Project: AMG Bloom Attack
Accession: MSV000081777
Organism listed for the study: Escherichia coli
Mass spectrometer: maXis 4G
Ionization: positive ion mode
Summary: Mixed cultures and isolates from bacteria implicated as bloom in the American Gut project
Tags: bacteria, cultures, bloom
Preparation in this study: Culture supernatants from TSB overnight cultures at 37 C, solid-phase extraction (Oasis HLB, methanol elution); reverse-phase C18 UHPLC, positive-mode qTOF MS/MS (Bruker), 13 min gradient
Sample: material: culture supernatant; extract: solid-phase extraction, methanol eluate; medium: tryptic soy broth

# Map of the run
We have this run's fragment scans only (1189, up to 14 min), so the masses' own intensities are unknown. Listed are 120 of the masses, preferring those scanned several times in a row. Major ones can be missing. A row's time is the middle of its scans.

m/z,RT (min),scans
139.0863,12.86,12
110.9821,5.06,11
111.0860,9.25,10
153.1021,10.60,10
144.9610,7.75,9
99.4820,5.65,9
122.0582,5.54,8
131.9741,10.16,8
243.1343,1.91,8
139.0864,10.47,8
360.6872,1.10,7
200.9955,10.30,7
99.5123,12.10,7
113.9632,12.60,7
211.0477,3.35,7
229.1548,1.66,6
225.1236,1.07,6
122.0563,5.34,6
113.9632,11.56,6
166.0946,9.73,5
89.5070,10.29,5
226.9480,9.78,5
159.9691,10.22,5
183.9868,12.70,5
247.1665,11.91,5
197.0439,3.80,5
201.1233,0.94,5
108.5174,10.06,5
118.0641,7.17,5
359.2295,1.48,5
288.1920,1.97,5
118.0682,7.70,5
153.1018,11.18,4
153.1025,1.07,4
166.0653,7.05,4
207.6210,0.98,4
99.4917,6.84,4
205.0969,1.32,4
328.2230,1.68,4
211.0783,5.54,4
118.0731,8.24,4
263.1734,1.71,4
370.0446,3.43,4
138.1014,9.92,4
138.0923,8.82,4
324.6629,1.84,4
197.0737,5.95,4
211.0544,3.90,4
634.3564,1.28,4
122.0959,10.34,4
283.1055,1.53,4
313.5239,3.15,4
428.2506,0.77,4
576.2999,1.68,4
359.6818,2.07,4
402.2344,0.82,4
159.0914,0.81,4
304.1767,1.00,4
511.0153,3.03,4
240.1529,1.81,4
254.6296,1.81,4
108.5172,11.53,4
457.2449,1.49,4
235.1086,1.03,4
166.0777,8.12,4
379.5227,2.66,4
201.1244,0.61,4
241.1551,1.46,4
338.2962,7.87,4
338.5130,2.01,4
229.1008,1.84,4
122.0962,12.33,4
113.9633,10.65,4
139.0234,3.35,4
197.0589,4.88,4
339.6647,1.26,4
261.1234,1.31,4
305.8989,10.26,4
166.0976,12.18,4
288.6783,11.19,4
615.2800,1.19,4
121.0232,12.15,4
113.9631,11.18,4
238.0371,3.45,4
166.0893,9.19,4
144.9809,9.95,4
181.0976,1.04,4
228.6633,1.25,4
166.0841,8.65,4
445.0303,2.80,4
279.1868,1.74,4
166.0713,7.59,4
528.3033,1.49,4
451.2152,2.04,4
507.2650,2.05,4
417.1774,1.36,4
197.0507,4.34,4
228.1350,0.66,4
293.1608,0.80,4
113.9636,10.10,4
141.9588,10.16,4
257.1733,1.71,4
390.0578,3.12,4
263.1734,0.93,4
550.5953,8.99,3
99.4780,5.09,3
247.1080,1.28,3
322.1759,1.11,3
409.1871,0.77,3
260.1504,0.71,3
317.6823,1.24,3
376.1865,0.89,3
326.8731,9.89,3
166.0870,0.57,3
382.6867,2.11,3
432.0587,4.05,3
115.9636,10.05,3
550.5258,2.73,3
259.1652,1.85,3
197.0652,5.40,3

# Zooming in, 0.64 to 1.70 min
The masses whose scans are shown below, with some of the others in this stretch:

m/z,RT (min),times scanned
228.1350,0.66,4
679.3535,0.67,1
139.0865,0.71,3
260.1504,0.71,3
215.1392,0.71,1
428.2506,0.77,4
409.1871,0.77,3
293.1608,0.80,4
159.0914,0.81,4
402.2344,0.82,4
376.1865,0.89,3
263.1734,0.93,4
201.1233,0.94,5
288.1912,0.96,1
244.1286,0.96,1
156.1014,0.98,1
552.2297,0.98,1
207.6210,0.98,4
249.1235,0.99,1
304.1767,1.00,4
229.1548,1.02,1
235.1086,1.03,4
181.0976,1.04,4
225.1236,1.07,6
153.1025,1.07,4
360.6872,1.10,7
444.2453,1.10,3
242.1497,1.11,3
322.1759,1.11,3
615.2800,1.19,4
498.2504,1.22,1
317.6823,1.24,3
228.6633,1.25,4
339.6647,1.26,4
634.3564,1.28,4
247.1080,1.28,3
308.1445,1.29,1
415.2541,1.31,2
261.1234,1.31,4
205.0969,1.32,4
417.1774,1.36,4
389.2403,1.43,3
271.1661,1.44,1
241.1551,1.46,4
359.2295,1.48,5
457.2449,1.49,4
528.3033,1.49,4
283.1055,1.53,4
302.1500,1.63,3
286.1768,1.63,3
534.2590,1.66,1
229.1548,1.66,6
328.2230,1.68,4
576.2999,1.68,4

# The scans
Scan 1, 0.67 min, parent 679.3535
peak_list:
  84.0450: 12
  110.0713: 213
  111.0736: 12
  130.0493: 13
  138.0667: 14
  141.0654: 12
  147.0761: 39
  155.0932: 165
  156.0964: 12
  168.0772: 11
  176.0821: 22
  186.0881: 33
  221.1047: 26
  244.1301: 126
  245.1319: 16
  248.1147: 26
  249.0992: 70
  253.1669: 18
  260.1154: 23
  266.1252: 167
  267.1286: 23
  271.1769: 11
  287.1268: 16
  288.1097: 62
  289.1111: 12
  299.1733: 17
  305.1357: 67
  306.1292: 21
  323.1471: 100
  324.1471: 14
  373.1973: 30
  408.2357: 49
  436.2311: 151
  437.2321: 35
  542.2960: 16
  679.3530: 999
Ion C29H47N10O9+, likely [M+H]+ of C29H46N10O9; structure open. (p = 0.97) Likely class: Polypeptides.

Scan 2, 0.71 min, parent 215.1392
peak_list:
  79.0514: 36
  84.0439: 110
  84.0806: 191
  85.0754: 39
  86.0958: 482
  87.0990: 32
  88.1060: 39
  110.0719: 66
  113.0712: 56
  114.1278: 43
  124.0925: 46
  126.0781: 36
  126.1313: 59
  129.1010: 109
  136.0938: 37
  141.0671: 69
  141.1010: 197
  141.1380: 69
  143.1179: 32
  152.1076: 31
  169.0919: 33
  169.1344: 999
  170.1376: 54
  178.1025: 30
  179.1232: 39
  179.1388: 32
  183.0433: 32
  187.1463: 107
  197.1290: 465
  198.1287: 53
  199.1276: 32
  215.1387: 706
Assigned product ions: 197.1290 C10H17N2O2+, 169.1344 C9H17N2O+, 141.1010 C7H13N2O+, 86.0958 C5H12N+, 84.0806 C5H10N+, 84.0439 C4H6NO+. Ion C10H19N2O3+, likely [M+H]+ of C10H18N2O3; structure open. (p = 0.93).
Structure candidates for C10H18N2O3 [M+H]+, most likely first:
  CC(C)CC1NC(=O)C(C(C)O)NC1=O, p=23%
  3-butan-2-yl-6-(1-hydroxyethyl)piperazine-2,5-dione, CCC(C)C1NC(=O)C(C(C)O)NC1=O (in silico), p=10%
  CC(C)CC1NC(C(C)C(=O)O)NC1=O, p=3%
  other, p=64%

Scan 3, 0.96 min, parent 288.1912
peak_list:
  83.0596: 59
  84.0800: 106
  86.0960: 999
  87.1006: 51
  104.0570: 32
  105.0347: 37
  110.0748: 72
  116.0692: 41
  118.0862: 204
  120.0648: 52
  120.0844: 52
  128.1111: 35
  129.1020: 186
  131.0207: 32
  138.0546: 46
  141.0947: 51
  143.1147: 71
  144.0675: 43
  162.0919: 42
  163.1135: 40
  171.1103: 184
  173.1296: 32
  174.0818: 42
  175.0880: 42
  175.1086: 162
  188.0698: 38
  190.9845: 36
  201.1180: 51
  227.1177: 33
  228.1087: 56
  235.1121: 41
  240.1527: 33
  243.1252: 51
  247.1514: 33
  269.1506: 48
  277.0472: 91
Assigned product ions: 118.0862 C5H12NO2+, 86.0960 C5H12N+. Tentative composition C13H26N3O4+. (p = 0.58). Likely class: Carboxylic acids and derivatives.
Structure candidates for C13H25N3O4 [M+H]+, most likely first:
  Leu-Gly-Val, CC(C)CC(N)C(=O)NCC(=O)NC(C(=O)O)C(C)C, p=20%
  Ile-Gly-Val, CCC(C)C(N)C(=O)NCC(=O)NC(C(=O)O)C(C)C, p=10%
  Gly-Ile-Val, CCC(C)C(NC(=O)CN)C(=O)NC(C(=O)O)C(C)C, p=8%
  Gly-Leu-Val, CC(C)CC(NC(=O)CN)C(=O)NC(C(=O)O)C(C)C, p=6%
  other, p=56%

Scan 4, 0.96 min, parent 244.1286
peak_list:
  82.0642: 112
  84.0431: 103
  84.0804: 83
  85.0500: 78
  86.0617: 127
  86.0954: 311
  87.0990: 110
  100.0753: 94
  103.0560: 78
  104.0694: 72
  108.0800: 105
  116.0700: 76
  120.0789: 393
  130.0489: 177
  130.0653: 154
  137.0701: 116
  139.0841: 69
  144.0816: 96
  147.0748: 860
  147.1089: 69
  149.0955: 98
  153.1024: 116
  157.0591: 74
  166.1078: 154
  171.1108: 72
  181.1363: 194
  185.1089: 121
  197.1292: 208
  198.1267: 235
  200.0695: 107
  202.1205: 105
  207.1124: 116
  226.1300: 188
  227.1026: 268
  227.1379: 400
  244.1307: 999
The ion is C10H18N3O4+. May be an in-source fragment. (p = 0.92)

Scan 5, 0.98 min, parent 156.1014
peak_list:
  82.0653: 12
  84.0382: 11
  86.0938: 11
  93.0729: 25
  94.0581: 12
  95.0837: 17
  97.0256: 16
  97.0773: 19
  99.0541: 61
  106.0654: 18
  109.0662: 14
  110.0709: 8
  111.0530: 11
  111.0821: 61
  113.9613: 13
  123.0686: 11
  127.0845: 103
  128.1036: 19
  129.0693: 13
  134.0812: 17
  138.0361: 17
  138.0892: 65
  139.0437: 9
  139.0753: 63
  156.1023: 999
Mass differences fit NH3 to 139.0753. Assigned ions: 139.0753 C8H11O2+, 106.0654 C7H8N+, 95.0837 C7H11+. Tentative composition C8H14NO2+.

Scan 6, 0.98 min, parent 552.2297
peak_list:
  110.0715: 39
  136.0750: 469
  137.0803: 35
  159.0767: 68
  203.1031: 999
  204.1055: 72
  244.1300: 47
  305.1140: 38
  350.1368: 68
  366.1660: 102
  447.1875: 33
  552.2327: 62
[M+H]+ of C24H33N5O10; a weak lead is CC(NC(=O)C(N)CC(=O)O)C(=O)NC(Cc1ccc(O)cc1)C(=O)N1CCCC1C(=O)NC(CO)C(=O)O or something close to it. (p = 0.54)

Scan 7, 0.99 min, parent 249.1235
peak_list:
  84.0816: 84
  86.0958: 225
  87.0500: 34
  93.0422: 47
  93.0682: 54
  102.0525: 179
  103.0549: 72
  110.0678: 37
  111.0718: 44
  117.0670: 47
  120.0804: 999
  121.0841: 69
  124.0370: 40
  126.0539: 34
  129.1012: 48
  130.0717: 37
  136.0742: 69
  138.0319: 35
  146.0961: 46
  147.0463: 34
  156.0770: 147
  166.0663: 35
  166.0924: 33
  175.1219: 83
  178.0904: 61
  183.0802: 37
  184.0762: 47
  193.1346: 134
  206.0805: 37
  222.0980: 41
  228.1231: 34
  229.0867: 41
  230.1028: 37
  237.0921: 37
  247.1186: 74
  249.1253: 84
Mass differences fit C5H7NO3 to 120.0804. Assigned product ions: 193.1346 C11H17N2O+, 120.0804 C8H10N+, 86.0958 C5H12N+, 84.0816 C5H10N+. Ion C13H17N2O3+, likely [M+H]+ of C13H16N2O3; structure open. (p = 0.87)

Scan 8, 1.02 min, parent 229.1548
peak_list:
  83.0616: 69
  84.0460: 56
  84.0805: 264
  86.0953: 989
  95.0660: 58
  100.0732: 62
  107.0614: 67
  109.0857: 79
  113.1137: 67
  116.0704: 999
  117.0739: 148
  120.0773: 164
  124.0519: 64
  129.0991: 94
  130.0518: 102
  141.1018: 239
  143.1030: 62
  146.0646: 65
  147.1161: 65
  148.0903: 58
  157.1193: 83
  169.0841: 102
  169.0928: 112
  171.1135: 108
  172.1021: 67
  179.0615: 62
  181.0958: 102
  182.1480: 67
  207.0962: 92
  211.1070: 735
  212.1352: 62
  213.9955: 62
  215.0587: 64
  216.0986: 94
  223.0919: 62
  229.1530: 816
The ion is C11H21N2O3+. (p = 0.95) Likely class: Carboxylic acids and derivatives. May be an in-source fragment.

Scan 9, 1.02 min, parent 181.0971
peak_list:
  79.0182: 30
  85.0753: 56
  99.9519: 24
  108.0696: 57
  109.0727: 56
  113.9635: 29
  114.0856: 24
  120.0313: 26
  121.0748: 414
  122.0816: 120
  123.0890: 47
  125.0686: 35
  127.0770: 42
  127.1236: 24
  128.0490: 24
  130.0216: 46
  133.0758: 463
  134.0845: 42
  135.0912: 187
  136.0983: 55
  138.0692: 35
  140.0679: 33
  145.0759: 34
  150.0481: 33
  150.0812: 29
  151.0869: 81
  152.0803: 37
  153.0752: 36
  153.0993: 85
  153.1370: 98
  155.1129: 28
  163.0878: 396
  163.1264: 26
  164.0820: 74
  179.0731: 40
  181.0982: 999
Fragments: 163.0878 C9H11N2O+, 151.0869 C8H11N2O+, 135.0912 C8H11N2+, 133.0758 C8H9N2+, 121.0748 C7H9N2+, 85.0753 C4H9N2+. The ion is C9H13N2O2+. (p = 1.00)

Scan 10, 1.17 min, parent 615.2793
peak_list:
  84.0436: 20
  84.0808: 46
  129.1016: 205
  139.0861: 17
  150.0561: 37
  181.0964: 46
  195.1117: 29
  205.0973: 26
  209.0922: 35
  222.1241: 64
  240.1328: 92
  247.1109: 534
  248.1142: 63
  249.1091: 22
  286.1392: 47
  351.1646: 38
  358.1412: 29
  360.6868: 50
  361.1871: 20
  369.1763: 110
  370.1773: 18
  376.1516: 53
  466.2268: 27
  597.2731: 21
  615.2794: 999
Ion C26H43N6O9S+, likely [M+H]+ of C26H42N6O9S; structure open. (p = 0.94).
Structure candidates for C26H42N6O9S [M+H]+, most likely first:
  CSCCC(NC(=O)C1CCCN1C(=O)C(CCC(=O)O)NC(=O)C(CCCCN)NC(=O)C1CCC(=O)N1)C(=O)O (in silico), p=23%
  other, p=77%

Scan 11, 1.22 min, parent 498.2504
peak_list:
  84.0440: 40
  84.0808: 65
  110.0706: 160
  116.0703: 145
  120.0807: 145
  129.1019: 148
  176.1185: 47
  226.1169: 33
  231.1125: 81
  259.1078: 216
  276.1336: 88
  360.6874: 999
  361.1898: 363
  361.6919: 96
Low-mass fragments fit 120.0807 C8H10N+, 116.0703 C5H10NO2+, 84.0808 C5H10N+.

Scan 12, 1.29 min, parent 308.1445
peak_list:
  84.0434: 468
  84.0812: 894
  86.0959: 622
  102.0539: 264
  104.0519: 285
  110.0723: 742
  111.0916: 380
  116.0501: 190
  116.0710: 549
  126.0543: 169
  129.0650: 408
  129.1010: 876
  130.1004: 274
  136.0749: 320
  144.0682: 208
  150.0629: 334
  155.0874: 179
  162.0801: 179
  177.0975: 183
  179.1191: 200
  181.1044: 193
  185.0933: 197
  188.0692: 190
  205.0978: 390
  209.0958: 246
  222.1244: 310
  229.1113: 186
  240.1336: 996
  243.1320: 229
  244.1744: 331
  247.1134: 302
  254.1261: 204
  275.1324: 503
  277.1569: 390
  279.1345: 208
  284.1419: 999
Low-mass fragments fit 116.0710 C5H10NO2+, 111.0916 C6H11N2+, 102.0539 C4H8NO2+, 86.0959 C5H12N+, 84.0812 C5H10N+. Possible markers: 86.0959 (leucine or isoleucine immonium), 84.0812 (lysine or pipecolate immonium). Candidate ion formulas, none certain: C11H22N3O7+, score 0.09.

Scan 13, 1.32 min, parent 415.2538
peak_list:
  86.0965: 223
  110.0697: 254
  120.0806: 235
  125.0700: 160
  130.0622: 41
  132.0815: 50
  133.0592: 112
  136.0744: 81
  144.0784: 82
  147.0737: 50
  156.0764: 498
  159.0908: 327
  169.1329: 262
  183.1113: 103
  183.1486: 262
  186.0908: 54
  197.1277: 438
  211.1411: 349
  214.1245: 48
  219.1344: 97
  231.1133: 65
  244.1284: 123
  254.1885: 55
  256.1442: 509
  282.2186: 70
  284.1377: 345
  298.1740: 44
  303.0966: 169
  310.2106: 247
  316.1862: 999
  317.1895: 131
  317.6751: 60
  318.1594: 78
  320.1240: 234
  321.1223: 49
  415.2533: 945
Assigned ions: 316.1862 C14H26N3O5+, 211.1411 C6H19N4O4+, 197.1277 C10H17N2O2+, 156.0764 C6H10N3O2+. Ion C19H35N4O6+, likely [M+H]+ of C19H34N4O6; structure open. (p = 0.95).
Structure candidates for C19H34N4O6 [M+H]+, most likely first:
  CC(C)CC(NC(=O)C1CCCN1C(=O)C(N)C(C)C)C(=O)NC(CO)C(=O)O (in silico), p=6%
  CCC(C)C(NC(=O)C1CCCN1C(=O)C(N)C(C)C)C(=O)NC(CO)C(=O)O (in silico), p=4%
  other, p=90%

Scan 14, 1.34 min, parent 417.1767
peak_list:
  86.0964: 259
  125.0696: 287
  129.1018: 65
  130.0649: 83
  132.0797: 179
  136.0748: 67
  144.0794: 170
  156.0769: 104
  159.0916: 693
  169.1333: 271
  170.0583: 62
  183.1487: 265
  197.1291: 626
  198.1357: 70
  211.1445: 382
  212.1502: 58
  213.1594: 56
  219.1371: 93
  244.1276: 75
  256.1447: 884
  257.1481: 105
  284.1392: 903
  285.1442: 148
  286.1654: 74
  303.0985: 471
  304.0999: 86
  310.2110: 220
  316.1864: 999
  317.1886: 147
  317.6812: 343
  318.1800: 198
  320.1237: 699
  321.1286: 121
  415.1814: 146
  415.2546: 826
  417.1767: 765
[M+H]+ of C20H24N4O6; probably O=C(O)CC(NC(=O)C(Cc1c[nH]c2ccccc12)NC(=O)C1CCCN1)C(=O)O or a near isomer. (p = 0.77)

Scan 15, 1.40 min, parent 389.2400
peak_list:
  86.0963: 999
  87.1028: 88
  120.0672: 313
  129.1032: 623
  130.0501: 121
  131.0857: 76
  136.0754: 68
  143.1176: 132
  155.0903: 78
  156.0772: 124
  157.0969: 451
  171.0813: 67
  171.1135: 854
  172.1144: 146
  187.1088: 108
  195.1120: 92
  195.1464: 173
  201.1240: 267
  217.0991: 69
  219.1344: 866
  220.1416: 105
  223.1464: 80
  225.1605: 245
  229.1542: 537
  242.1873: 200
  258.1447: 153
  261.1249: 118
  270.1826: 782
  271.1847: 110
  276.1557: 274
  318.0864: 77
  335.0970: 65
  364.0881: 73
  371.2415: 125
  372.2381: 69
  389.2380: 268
Assigned ions: 219.1344 C9H19N2O4+, 171.1135 C8H15N2O2+, 86.0963 C5H12N+. Ion C17H33N4O6+, likely [M+H]+ of C17H32N4O6; structure open. (p = 0.97)

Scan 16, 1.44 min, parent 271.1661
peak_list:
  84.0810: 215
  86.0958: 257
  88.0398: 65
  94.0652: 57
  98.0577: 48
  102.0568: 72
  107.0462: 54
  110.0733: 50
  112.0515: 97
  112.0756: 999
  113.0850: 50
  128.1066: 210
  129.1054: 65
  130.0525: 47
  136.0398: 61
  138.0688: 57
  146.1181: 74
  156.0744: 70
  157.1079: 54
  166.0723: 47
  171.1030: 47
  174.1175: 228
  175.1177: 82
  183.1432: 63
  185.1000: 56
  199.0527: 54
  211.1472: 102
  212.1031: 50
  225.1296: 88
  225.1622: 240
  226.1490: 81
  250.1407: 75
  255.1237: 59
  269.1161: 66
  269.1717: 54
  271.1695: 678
Low-mass fragments fit 94.0652 C6H8N+, 88.0398 C3H6NO2+, 86.0958 C5H12N+, 84.0810 C5H10N+. Possible markers: 86.0958 (leucine or isoleucine immonium), 84.0810 (lysine or pipecolate immonium). Candidate ion formulas, none certain: C13H23N2O4+, score 0.50.

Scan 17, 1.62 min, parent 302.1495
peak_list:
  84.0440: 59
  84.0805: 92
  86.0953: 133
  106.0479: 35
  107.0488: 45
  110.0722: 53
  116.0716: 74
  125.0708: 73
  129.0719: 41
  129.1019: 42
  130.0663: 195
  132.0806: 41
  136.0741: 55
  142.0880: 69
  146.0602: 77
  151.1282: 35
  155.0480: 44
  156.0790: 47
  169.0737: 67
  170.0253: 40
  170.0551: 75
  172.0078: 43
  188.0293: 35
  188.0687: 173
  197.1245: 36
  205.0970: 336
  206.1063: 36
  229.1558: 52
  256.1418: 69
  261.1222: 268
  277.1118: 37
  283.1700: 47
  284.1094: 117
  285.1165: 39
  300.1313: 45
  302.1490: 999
The ion is C16H20N3O3+. (p = 0.99) Likely class: Carboxylic acids and derivatives.

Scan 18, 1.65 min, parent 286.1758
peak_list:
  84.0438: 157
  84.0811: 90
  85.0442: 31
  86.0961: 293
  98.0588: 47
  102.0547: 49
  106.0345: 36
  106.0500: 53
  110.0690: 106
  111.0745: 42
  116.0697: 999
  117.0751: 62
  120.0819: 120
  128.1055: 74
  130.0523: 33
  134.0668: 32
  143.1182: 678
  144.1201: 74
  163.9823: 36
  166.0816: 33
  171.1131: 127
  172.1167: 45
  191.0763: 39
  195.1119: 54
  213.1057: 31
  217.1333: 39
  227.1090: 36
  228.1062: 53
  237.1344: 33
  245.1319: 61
Assigned ions: 143.1182 C7H15N2O+, 116.0697 C5H10NO2+, 86.0961 C5H12N+. Ion C13H24N3O4+, likely [M+H]+ of C13H23N3O4; structure open. (p = 0.95).
Structure candidates for C13H23N3O4 [M+H]+, most likely first:
  Gly-Leu-Pro, CC(C)CC(NC(=O)CN)C(=O)N1CCCC1C(=O)O, p=26%
  Gly-Ile-Pro, CCC(C)C(NC(=O)CN)C(=O)N1CCCC1C(=O)O, p=11%
  CC(C)CC(N)C(=O)NCC(=O)N1CCCC1C(=O)O, p=5%
  other, p=58%

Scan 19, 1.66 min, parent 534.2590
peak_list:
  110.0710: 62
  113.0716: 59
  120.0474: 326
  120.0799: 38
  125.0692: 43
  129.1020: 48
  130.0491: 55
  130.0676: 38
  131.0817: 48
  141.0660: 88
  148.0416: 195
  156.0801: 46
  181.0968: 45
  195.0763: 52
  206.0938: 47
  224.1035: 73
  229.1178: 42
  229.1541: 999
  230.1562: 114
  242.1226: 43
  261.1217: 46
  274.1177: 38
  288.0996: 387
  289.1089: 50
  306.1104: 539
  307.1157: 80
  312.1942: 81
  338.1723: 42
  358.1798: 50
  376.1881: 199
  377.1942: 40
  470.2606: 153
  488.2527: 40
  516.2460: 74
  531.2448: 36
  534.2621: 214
Ion C22H40N5O8S+, likely [M+H]+ of C22H39N5O8S; structure open. (p = 0.97) Likely class: Polypeptides.

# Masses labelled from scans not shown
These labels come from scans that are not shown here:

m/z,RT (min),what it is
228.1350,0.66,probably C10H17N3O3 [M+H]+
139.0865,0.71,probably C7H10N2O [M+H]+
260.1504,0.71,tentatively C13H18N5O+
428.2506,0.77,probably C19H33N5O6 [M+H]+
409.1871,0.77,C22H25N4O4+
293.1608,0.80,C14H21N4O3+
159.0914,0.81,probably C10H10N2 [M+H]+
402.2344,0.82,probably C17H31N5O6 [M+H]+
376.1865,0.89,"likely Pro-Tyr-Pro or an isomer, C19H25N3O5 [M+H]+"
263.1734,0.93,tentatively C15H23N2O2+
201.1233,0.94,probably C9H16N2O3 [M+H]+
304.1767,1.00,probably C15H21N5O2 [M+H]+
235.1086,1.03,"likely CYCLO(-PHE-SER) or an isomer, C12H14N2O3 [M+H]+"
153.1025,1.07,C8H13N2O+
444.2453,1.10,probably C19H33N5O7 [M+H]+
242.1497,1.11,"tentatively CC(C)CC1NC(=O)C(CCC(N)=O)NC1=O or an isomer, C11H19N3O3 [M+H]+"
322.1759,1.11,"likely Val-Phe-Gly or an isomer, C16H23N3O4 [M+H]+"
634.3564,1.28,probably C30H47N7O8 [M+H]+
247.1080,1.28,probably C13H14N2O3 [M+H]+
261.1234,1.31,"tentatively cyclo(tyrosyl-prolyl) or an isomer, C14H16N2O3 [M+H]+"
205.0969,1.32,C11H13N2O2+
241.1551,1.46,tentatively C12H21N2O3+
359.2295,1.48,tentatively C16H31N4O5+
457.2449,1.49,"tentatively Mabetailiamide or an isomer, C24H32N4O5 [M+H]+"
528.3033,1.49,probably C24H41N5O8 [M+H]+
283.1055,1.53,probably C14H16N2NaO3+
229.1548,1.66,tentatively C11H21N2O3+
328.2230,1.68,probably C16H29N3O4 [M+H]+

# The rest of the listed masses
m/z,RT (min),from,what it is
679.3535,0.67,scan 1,probably C29H46N10O9 [M+H]+
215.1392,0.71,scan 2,probably C10H18N2O3 [M+H]+
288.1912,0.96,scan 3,tentatively C13H26N3O4+
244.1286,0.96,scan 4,probably C10H18N3O4+
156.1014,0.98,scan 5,tentatively C8H14NO2+
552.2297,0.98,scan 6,"tentatively CC(NC(=O)C(N)CC(=O)O)C(=O)NC(Cc1ccc(O)cc1)C(=O)N1CCCC1C(=O)NC(CO)C(=O)O or an isomer, C24H33N5O10 [M+H]+"
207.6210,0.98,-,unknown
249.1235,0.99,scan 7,probably C13H16N2O3 [M+H]+
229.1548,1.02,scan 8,C11H21N2O3+
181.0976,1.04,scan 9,C9H13N2O2+
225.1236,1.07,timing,probably [M+H-NH3]+ of the molecule that gives 242.1497 (tentatively CC(C)CC1NC(=O)C(CCC(N)=O)NC1=O or an isomer)
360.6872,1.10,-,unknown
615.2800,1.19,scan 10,probably C26H42N6O9S [M+H]+
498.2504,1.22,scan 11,unknown
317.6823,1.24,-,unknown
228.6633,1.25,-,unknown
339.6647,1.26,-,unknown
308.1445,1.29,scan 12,unknown
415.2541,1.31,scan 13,probably C19H34N4O6 [M+H]+
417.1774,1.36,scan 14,"likely O=C(O)CC(NC(=O)C(Cc1c[nH]c2ccccc12)NC(=O)C1CCCN1)C(=O)O or an isomer, C20H24N4O6 [M+H]+"
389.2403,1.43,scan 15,probably C17H32N4O6 [M+H]+
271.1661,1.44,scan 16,unknown
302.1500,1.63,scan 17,C16H20N3O3+
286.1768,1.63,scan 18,probably C13H23N3O4 [M+H]+
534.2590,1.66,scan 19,probably C22H39N5O8S [M+H]+
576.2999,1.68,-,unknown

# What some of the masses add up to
- At 1.11 min, 2 masses probably come from one molecule, tentatively CC(C)CC1NC(=O)C(CCC(N)=O)NC1=O or an isomer (C11H19N3O3): 242.1497 [M+H]+ and 225.1236 [M+H-NH3]+.